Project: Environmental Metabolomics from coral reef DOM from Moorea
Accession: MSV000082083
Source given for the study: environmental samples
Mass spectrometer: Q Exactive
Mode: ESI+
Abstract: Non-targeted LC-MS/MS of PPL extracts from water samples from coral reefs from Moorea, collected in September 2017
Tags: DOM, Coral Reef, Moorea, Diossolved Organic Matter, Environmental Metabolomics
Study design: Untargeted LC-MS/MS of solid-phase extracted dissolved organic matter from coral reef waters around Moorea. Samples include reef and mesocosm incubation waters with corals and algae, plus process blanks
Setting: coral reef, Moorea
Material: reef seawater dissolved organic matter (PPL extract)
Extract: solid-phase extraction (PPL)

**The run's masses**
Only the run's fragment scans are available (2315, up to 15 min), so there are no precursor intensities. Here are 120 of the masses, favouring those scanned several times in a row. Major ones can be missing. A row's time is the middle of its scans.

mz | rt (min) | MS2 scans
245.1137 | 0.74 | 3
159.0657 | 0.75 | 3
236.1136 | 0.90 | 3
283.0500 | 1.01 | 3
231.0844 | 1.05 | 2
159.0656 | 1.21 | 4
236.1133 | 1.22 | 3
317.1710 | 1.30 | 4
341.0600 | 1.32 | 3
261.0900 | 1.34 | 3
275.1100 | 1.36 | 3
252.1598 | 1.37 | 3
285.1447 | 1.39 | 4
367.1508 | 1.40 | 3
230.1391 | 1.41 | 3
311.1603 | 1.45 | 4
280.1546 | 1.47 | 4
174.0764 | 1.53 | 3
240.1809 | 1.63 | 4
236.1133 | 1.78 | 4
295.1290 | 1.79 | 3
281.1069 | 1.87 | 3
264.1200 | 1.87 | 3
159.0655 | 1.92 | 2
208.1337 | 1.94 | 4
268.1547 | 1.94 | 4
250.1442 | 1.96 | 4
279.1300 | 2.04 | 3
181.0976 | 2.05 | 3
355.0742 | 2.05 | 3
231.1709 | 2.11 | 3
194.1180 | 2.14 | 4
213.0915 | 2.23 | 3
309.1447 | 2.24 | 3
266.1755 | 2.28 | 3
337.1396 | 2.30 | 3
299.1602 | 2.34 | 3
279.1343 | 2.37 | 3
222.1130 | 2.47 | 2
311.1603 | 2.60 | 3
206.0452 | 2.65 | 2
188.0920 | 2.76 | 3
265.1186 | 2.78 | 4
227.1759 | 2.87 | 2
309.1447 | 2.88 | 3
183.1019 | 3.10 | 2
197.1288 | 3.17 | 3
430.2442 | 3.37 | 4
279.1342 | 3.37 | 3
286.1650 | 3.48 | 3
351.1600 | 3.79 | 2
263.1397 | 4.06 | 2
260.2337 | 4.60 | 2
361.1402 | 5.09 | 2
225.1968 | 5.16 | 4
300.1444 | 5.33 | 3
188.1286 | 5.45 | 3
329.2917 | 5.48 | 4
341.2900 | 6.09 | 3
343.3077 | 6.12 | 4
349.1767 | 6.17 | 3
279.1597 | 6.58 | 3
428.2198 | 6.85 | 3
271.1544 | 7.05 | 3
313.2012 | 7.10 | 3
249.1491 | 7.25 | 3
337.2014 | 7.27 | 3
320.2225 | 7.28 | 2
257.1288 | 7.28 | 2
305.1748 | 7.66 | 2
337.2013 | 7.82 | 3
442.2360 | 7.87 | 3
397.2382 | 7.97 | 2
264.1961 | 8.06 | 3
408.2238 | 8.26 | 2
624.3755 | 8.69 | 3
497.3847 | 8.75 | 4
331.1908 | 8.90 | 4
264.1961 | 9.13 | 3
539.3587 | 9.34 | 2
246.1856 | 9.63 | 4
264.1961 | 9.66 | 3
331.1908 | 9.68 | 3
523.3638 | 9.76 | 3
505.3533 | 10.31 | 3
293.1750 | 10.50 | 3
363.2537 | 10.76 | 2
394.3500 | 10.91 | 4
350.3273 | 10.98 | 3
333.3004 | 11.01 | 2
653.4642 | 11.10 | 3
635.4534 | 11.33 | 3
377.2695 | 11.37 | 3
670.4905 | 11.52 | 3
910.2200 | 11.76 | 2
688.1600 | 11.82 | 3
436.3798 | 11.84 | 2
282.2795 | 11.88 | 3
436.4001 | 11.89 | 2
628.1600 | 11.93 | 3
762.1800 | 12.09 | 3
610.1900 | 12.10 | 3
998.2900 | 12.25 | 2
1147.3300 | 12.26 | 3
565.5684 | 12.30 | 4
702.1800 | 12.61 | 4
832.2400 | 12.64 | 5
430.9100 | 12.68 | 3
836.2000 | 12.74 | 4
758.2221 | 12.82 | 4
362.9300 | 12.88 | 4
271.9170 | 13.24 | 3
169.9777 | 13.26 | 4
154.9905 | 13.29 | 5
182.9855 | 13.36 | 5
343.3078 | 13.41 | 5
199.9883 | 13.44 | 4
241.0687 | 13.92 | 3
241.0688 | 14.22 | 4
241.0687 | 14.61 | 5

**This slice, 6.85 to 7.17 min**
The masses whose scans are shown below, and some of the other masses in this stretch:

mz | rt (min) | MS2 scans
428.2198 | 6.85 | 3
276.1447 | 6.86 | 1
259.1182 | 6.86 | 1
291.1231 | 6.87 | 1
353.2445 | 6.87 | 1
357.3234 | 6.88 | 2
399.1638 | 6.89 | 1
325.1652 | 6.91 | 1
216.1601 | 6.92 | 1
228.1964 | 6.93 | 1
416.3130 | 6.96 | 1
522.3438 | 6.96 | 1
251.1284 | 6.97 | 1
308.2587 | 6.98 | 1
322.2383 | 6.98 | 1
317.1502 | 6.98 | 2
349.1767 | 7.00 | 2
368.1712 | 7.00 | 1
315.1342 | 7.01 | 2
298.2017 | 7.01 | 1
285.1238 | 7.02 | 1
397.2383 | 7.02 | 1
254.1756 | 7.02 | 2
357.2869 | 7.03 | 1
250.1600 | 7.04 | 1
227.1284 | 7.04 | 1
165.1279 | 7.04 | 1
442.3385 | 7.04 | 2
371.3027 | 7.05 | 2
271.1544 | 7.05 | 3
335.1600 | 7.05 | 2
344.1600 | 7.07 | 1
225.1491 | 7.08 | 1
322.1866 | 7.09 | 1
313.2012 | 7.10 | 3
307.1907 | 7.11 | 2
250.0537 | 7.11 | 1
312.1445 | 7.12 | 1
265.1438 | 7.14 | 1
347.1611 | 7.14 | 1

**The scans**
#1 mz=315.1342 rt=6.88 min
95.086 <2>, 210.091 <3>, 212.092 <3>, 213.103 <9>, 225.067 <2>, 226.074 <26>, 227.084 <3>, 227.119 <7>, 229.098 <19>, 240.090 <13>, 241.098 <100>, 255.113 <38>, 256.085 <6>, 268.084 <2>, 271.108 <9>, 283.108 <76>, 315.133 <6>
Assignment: Likely formula C17H18N2O4 ([M+H]+, ion C17H19N2O4+). Confidence 0.79.
Peaks:
- m/z 213.103 C13H13N2O+
- m/z 226.074 C13H10N2O2+•
- m/z 227.119 C14H15N2O+ (C3H4O3 lost)
- m/z 229.098 C13H13N2O2+ (C4H6O2 lost)
- m/z 240.090 C14H12N2O2+•
- m/z 241.098 C14H13N2O2+ (C3H6O2 lost)
- m/z 255.113 C15H15N2O2+ (C2H4O2 lost)
- m/z 271.108 C15H15N2O3+ (C2H4O lost)
- m/z 283.108 C16H15N2O3+ (CH4O lost)
- m/z 315.133 precursor

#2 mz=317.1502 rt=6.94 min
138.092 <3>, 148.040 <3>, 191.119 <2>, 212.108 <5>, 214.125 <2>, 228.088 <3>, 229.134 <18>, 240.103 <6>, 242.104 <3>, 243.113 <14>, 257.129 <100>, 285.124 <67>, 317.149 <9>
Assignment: Likely formula C17H20N2O4 ([M+H]+, ion C17H21N2O4+). Confidence 0.83.
Peaks:
- m/z 212.108 C14H14NO+
- m/z 229.134 C14H17N2O+ (C3H4O3 lost)
- m/z 240.103 C15H14NO2+ (C2H7NO2 lost)
- m/z 243.113 C14H15N2O2+ (C3H6O2 lost)
- m/z 257.129 C15H17N2O2+ (C2H4O2 lost)
- m/z 285.124 C16H17N2O3+ (CH4O lost)
- m/z 317.149 precursor

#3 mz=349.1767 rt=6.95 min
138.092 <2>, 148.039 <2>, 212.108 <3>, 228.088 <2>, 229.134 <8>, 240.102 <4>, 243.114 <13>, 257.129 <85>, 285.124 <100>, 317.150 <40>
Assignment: Likely formula C18H24N2O5 ([M+H]+, ion C18H25N2O5+). Confidence 0.93.
Peaks:
- m/z 229.134 C14H17N2O+
- m/z 240.102 C15H14NO2+
- m/z 243.114 C14H15N2O2+
- m/z 257.129 C15H17N2O2+ (C3H8O3 lost)
- m/z 285.124 C16H17N2O3+
- m/z 317.150 C17H21N2O4+ (CH4O lost)

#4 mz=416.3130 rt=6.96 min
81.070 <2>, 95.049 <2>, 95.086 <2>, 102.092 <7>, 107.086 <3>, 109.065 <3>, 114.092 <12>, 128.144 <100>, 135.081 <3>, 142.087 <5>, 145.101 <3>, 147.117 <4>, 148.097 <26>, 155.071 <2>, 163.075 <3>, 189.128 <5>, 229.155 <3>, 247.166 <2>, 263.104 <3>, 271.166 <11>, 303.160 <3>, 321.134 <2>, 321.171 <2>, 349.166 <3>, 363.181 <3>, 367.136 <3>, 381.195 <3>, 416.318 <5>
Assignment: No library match. Tentative formulas, best first: C21H42N3O5+ 0.41. Fragments with one fitting formula: 148.097 C6H14NO3+, 142.087 C7H12NO2+, 128.144 C8H18N+, 114.092 C6H12NO+, 102.092 C5H12NO+.

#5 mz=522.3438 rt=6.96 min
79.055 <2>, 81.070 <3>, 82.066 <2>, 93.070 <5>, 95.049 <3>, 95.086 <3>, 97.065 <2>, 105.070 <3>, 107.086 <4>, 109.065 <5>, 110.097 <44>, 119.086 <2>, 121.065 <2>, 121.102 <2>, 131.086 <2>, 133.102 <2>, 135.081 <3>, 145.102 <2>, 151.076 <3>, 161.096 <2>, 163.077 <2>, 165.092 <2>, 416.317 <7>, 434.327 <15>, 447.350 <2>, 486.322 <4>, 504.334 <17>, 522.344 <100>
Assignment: Composition C29H48NO7+; not identified further. Confidence 0.99.
Peaks:
- m/z 79.055 C6H7+
- m/z 81.070 C6H9+
- m/z 82.066 C5H8N+
- m/z 93.070 C7H9+
- m/z 95.049 C6H7O+
- m/z 95.086 C7H11+
- m/z 97.065 C6H9O+
- m/z 105.070 C8H9+
- m/z 107.086 C8H11+
- m/z 109.065 C7H9O+
- m/z 110.097 C7H12N+
- m/z 119.086 C9H11+
- m/z 121.065 C8H9O+
- m/z 133.102 C10H13+
- m/z 135.081 C9H11O+
- m/z 151.076 C9H11O2+
- m/z 161.096 C11H13O+
- m/z 416.317 C26H42NO3+
- m/z 434.327 C26H44NO4+ (C3H4O3 lost)
- m/z 486.322 C29H44NO5+ (2 H2O lost)
- m/z 504.334 C29H46NO6+ (H2O lost)
- m/z 522.344 precursor

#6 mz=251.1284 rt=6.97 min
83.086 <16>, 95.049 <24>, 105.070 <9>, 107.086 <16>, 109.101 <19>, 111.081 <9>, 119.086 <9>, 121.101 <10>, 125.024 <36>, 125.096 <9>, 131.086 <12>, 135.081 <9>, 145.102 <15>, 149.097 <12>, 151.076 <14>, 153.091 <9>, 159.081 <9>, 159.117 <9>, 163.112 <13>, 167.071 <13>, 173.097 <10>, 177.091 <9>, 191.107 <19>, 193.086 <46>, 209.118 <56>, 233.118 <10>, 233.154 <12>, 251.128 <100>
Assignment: Composition C14H19O4+; not identified further. Confidence 1.00.
Peaks:
- m/z 83.086 C6H11+
- m/z 95.049 C6H7O+
- m/z 105.070 C8H9+
- m/z 107.086 C8H11+
- m/z 109.101 C8H13+
- m/z 111.081 C7H11O+
- m/z 119.086 C9H11+
- m/z 121.101 C9H13+
- m/z 125.024 C6H5O3+
- m/z 125.096 C8H13O+
- m/z 131.086 C10H11+
- m/z 135.081 C9H11O+
- m/z 145.102 C11H13+
- m/z 149.097 C10H13O+
- m/z 151.076 C9H11O2+
- m/z 153.091 C9H13O2+ (C5H6O2 lost)
- m/z 159.081 C11H11O+ (C3H8O3 lost)
- m/z 159.117 C12H15+ (C2H4O4 lost)
- m/z 163.112 C11H15O+ (C3H4O3 lost)
- m/z 167.071 C9H11O3+ (C5H8O lost)
- m/z 173.097 C12H13O+ (C2H6O3 lost)
- m/z 177.091 C11H13O2+ (C3H6O2 lost)
- m/z 191.107 C12H15O2+ (C2H4O2 lost)
- m/z 193.086 C11H13O3+ (C3H6O lost)
- m/z 209.118 C12H17O3+ (C2H2O lost)
- m/z 233.118 C14H17O3+ (H2O lost)
- m/z 251.128 precursor

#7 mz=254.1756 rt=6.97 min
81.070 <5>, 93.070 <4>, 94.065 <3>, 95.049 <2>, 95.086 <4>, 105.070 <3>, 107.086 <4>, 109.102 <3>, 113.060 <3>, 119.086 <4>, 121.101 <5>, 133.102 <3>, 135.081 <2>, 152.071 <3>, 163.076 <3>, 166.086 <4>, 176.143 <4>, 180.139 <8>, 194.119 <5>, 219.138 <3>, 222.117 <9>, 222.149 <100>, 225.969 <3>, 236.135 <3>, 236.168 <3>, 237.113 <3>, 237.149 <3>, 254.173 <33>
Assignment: Composition C14H24NO3+; not identified further. Confidence 0.99.
Peaks:
- m/z 81.070 C6H9+
- m/z 93.070 C7H9+
- m/z 107.086 C8H11+
- m/z 119.086 C9H11+
- m/z 121.101 C9H13+
- m/z 176.143 C12H18N+ (C2H6O3 lost)
- m/z 180.139 C11H18NO+ (C3H6O2 lost)
- m/z 194.119 C11H16NO2+ (C3H8O lost)
- m/z 222.149 C13H20NO2+ (CH4O lost)
- m/z 254.173 precursor

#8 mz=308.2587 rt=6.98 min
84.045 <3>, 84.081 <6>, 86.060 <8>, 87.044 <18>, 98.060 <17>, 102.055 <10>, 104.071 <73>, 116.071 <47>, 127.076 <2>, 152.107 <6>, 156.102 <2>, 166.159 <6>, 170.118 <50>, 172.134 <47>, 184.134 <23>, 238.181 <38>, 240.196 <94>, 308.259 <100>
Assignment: Composition C19H34NO2+; not identified further. Confidence 1.00.
Peaks:
- m/z 84.081 C5H10N+
- m/z 86.060 C4H8NO+
- m/z 87.044 C4H7O2+
- m/z 98.060 C5H8NO+
- m/z 102.055 C4H8NO2+
- m/z 104.071 C4H10NO2+
- m/z 116.071 C5H10NO2+
- m/z 152.107 C9H14NO+
- m/z 166.159 C11H20N+
- m/z 170.118 C9H16NO2+
- m/z 172.134 C9H18NO2+
- m/z 184.134 C10H18NO2+
- m/z 238.181 C14H24NO2+ (C5H10 lost)
- m/z 240.196 C14H26NO2+ (C5H8 lost)
- m/z 308.259 precursor

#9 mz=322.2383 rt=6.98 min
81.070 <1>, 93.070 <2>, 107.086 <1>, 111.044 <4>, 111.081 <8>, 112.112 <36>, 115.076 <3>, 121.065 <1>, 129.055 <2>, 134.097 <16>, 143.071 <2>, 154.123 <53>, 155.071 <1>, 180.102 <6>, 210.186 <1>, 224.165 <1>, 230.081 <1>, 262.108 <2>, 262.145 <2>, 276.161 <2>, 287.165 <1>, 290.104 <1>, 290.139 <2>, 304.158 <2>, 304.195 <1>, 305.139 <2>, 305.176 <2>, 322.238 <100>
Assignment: Composition C19H32NO3+; not identified further. Confidence 0.97.
Peaks:
- m/z 111.044 C6H7O2+
- m/z 111.081 C7H11O+
- m/z 112.112 C7H14N+
- m/z 115.076 C6H11O2+
- m/z 134.097 C9H12N+
- m/z 154.123 C9H16NO+
- m/z 180.102 C10H14NO2+
- m/z 322.238 precursor

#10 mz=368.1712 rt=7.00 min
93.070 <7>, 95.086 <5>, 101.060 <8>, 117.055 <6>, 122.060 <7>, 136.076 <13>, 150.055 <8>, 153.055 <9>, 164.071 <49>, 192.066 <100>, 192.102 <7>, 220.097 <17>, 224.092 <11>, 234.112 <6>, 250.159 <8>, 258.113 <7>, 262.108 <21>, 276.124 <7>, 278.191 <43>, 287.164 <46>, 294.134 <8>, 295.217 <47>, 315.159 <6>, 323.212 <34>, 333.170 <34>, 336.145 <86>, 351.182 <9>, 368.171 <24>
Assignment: Tentative composition C18H26NO7+. Confidence 0.52.
Peaks:
- m/z 93.070 C7H9+
- m/z 95.086 C7H11+
- m/z 101.060 C5H9O2+
- m/z 117.055 C5H9O3+
- m/z 122.060 C7H8NO+
- m/z 136.076 C8H10NO+
- m/z 150.055 C8H8NO2+
- m/z 153.055 C8H9O3+
- m/z 164.071 C9H10NO2+
- m/z 192.066 C10H10NO3+
- m/z 192.102 C11H14NO2+
- m/z 220.097 C12H14NO3+
- m/z 224.092 C11H14NO4+
- m/z 234.112 C13H16NO3+
- m/z 258.113 C15H16NO3+
- m/z 262.108 C14H16NO4+
- m/z 276.124 C15H18NO4+ (C3H8O3 lost)
- m/z 294.134 C15H20NO5+ (C3H6O2 lost)
- m/z 336.145 C17H22NO6+ (CH4O lost)
- m/z 368.171 precursor

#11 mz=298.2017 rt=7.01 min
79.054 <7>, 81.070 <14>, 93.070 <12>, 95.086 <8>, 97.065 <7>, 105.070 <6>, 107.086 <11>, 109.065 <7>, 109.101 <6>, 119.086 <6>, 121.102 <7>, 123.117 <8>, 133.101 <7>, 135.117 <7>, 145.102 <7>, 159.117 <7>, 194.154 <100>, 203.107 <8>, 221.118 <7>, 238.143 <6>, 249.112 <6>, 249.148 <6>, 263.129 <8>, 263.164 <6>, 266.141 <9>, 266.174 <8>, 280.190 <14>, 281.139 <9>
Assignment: Composition C16H28NO4+; not identified further. Confidence 0.99.
Peaks:
- m/z 79.054 C6H7+
- m/z 81.070 C6H9+
- m/z 93.070 C7H9+
- m/z 95.086 C7H11+
- m/z 97.065 C6H9O+
- m/z 105.070 C8H9+
- m/z 107.086 C8H11+
- m/z 109.065 C7H9O+
- m/z 109.101 C8H13+
- m/z 119.086 C9H11+
- m/z 121.102 C9H13+
- m/z 123.117 C9H15+
- m/z 133.101 C10H13+
- m/z 135.117 C10H15+
- m/z 145.102 C11H13+
- m/z 159.117 C12H15+
- m/z 194.154 C12H20NO+
- m/z 203.107 C13H15O2+
- m/z 221.118 C13H17O3+
- m/z 238.143 C13H20NO3+ (C3H8O lost)
- m/z 263.164 C16H23O3+ (H2O + NH3 lost)
- m/z 280.190 C16H26NO3+ (H2O lost)

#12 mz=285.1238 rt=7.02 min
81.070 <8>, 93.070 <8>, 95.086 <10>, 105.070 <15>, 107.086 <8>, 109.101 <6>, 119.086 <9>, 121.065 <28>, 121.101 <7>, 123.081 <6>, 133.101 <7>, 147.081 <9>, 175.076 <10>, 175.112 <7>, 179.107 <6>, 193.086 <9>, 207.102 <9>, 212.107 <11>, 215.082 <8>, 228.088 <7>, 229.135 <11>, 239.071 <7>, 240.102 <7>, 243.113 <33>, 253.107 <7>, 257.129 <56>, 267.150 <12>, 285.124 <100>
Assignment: Tentative composition C16H17N2O3+. The call may need more than this one scan. Confidence 0.66.
Possible structures for C16H16N2O3 [M+H]+ (probability):
- Fusarindole D, O=C(CCC(O)CO)c1nccc2c1[nH]c1ccccc12 0.19
- Fusarindole E, O=C(c1nccc2c1[nH]c1ccccc12)C(O)CCCO 0.05
- something else 0.76
Peaks:
- m/z 81.070 C6H9+
- m/z 93.070 C7H9+
- m/z 95.086 C7H11+
- m/z 105.070 C8H9+
- m/z 107.086 C8H11+
- m/z 109.101 C8H13+
- m/z 119.086 C9H11+
- m/z 121.065 C8H9O+
- m/z 121.101 C9H13+
- m/z 123.081 C8H11O+
- m/z 133.101 C10H13+
- m/z 147.081 C10H11O+
- m/z 175.076 C11H11O2+
- m/z 175.112 C12H15O+
- m/z 193.086 C11H13O3+ (C5H4N2 lost)
- m/z 207.102 C12H15O3+ (C4H2N2 lost)
- m/z 212.107 C14H14NO+ (C2H3NO2 lost)
- m/z 215.082 C12H11N2O2+ (C4H6O lost)
- m/z 229.135 C14H17N2O+ (C2O2 lost)
- m/z 239.071 C15H11O3+ (CH6N2 lost)
- m/z 240.102 C15H14NO2+ (CH3NO lost)
- m/z 243.113 C14H15N2O2+ (C2H2O lost)
- m/z 257.129 C15H17N2O2+ (CO lost)
- m/z 285.124 precursor

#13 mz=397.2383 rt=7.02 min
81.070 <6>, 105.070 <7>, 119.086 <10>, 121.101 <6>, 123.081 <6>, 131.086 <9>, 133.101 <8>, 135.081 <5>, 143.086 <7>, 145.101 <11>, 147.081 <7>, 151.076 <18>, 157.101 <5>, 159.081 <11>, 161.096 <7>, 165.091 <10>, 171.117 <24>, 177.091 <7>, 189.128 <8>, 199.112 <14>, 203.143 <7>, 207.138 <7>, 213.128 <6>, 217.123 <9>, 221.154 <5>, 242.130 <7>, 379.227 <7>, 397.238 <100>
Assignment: Likely formula C25H32O4 ([M+H]+, ion C25H33O4+). Confidence 0.83. Likely class: Prenol lipids.
Peaks:
- m/z 81.070 C6H9+
- m/z 105.070 C8H9+
- m/z 119.086 C9H11+
- m/z 121.101 C9H13+
- m/z 123.081 C8H11O+
- m/z 131.086 C10H11+
- m/z 133.101 C10H13+
- m/z 135.081 C9H11O+
- m/z 143.086 C11H11+
- m/z 145.101 C11H13+
- m/z 147.081 C10H11O+
- m/z 151.076 C9H11O2+
- m/z 157.101 C12H13+
- m/z 159.081 C11H11O+
- m/z 161.096 C11H13O+
- m/z 165.091 C10H13O2+
- m/z 171.117 C13H15+
- m/z 177.091 C11H13O2+
- m/z 189.128 C13H17O+
- m/z 199.112 C14H15O+
- m/z 203.143 C14H19O+
- m/z 207.138 C13H19O2+
- m/z 213.128 C15H17O+
- m/z 217.123 C14H17O2+
- m/z 221.154 C14H21O2+
- m/z 242.130 C16H18O2+•
- m/z 379.227 C25H31O3+ (H2O lost)
- m/z 397.238 precursor

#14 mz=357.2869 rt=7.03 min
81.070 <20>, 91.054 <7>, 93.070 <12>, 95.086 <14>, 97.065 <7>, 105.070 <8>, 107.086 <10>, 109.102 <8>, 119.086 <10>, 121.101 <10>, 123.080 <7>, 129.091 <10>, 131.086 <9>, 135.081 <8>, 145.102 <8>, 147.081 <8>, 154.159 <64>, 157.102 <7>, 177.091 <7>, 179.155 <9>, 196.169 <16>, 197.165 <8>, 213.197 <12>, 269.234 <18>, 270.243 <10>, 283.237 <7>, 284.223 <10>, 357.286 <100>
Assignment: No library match. Tentative formulas, best first: C18H37N4O3+ 0.66. Top candidate: [M+H]+ of C18H36N4O3. Under C18H37N4O3+: fragment formulas: 284.223 C16H30NO3+, 270.243 C16H32NO2+, 269.234 C14H29N4O+, 213.197 C12H25N2O+, 197.165 C11H21N2O+, 179.155 C11H19N2+, 177.091 C11H13O2+, 157.102 C12H13+, 154.159 C10H20N+, 147.081 C10H11O+, 145.102 C11H13+, 135.081 C9H11O+, 131.086 C10H11+, 129.091 C7H13O2+, 123.080 C8H11O+, 121.101 C9H13+, 119.086 C9H11+, 109.102 C8H13+, 107.086 C8H11+, 105.070 C8H9+, 97.065 C6H9O+, 95.086 C7H11+, 93.070 C7H9+, 91.054 C7H7+, 81.070 C6H9+.

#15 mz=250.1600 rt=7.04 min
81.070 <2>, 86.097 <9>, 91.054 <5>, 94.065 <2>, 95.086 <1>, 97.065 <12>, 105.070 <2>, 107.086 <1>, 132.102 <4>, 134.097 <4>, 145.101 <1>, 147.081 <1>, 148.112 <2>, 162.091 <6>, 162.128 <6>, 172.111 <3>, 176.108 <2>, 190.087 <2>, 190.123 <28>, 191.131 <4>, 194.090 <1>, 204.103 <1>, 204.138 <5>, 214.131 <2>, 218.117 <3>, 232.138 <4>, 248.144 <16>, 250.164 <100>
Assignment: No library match. No confident formula. Fragments with one fitting formula: 132.102 C6H14NO2+, 105.070 C8H9+, 94.065 C6H8N+, 91.054 C7H7+, 86.097 C5H12N+. Possible markers: 91.054 (benzyl or tropylium), 86.097 (leucine or isoleucine immonium).

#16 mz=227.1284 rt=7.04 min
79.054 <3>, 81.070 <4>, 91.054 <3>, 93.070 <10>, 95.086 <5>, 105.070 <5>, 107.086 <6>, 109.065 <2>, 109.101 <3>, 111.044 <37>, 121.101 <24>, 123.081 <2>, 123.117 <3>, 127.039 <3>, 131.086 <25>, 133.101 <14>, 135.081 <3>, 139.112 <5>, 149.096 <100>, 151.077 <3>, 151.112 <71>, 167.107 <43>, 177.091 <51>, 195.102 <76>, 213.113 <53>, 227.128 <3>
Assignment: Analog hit: Methyl jasmonate | CCC=CCC1C(=O)CCC1CC(=O)OC | [M+H]+ | delta +1.9793 | +O -CH2. That gives C12H18O4 ([M+H]+). The link is tentative.
Peaks:
- m/z 79.054 C6H7+
- m/z 81.070 C6H9+
- m/z 91.054 C7H7+
- m/z 93.070 C7H9+
- m/z 95.086 C7H11+
- m/z 105.070 C8H9+
- m/z 107.086 C8H11+
- m/z 109.065 C7H9O+
- m/z 109.101 C8H13+
- m/z 111.044 C6H7O2+
- m/z 121.101 C9H13+
- m/z 123.081 C8H11O+
- m/z 123.117 C9H15+
- m/z 131.086 C10H11+
- m/z 133.101 C10H13+ (C2H6O4 lost)
- m/z 135.081 C9H11O+ (C3H8O3 lost)
- m/z 149.096 C10H13O+ (C2H6O3 lost)
- m/z 151.112 C10H15O+ (C2H4O3 lost)
- m/z 167.107 C10H15O2+ (C2H4O2 lost)
- m/z 177.091 C11H13O2+
- m/z 195.102 C11H15O3+ (CH4O lost)
- m/z 227.128 precursor

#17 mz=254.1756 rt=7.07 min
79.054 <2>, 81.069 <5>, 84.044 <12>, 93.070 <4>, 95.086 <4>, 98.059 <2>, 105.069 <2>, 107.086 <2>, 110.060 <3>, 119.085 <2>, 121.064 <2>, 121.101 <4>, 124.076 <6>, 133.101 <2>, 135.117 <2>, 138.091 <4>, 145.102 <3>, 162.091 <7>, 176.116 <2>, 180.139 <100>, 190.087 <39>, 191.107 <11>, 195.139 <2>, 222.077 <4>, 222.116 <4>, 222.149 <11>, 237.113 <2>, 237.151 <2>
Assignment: Likely formula C14H23NO3 ([M+H]+, ion C14H24NO3+). Confidence 0.90.
Peaks:
- m/z 81.069 C6H9+
- m/z 84.044 C4H6NO+
- m/z 95.086 C7H11+
- m/z 121.101 C9H13+
- m/z 124.076 C7H10NO+
- m/z 138.091 C8H12NO+
- m/z 180.139 C11H18NO+ (C3H6O2 lost)
- m/z 191.107 C12H15O2+
- m/z 222.149 C13H20NO2+ (CH4O lost)

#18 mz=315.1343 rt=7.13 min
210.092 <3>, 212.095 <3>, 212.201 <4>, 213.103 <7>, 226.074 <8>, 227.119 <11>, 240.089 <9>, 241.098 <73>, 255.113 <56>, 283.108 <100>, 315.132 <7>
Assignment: Composition C17H19N2O4+; not identified further. Confidence 1.00.
Peaks:
- m/z 213.103 C13H13N2O+
- m/z 227.119 C14H15N2O+ (C3H4O3 lost)
- m/z 241.098 C14H13N2O2+ (C3H6O2 lost)
- m/z 255.113 C15H15N2O2+ (C2H4O2 lost)
- m/z 283.108 C16H15N2O3+ (CH4O lost)
- m/z 315.132 precursor

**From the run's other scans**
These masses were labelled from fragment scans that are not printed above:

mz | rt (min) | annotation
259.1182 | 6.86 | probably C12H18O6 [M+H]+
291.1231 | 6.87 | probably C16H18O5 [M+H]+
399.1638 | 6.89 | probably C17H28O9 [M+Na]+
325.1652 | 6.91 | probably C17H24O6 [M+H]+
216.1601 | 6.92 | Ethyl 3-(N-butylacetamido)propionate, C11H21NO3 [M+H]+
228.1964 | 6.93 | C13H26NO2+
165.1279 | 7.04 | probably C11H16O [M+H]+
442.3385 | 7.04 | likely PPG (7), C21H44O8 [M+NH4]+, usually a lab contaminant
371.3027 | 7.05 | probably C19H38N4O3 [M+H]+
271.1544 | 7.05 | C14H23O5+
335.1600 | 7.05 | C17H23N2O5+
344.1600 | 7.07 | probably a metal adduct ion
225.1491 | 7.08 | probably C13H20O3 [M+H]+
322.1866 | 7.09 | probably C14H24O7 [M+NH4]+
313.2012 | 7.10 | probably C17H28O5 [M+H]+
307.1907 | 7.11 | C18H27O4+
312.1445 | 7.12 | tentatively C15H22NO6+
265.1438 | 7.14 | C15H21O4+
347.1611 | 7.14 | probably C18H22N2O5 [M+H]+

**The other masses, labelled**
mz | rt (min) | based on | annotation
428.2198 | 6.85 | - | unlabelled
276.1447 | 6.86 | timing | probably [M+NH4]+ of the molecule that gives 259.1182 (C12H18O6)
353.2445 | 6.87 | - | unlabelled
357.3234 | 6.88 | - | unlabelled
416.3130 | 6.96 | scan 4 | unlabelled
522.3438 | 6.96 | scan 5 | C29H48NO7+
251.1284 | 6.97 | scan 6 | C14H19O4+
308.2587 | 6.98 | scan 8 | C19H34NO2+
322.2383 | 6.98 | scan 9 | C19H32NO3+
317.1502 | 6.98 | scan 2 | probably C17H20N2O4 [M+H]+
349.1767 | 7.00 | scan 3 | probably C18H24N2O5 [M+H]+
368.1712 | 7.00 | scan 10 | tentatively C18H26NO7+
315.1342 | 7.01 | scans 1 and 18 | probably C17H18N2O4 [M+H]+
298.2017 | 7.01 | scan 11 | C16H28NO4+
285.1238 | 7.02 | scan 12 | tentatively C16H17N2O3+
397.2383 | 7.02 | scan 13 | probably C25H32O4 [M+H]+
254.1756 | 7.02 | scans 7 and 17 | probably C14H23NO3 [M+H]+
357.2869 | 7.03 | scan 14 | unlabelled
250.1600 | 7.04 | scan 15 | unlabelled
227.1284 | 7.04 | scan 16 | probably C12H18O4 [M+H]+
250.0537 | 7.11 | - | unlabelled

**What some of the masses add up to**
- At 6.86 min, 2 masses probably come from one molecule, C12H18O6: 259.1182 [M+H]+ and 276.1447 [M+NH4]+.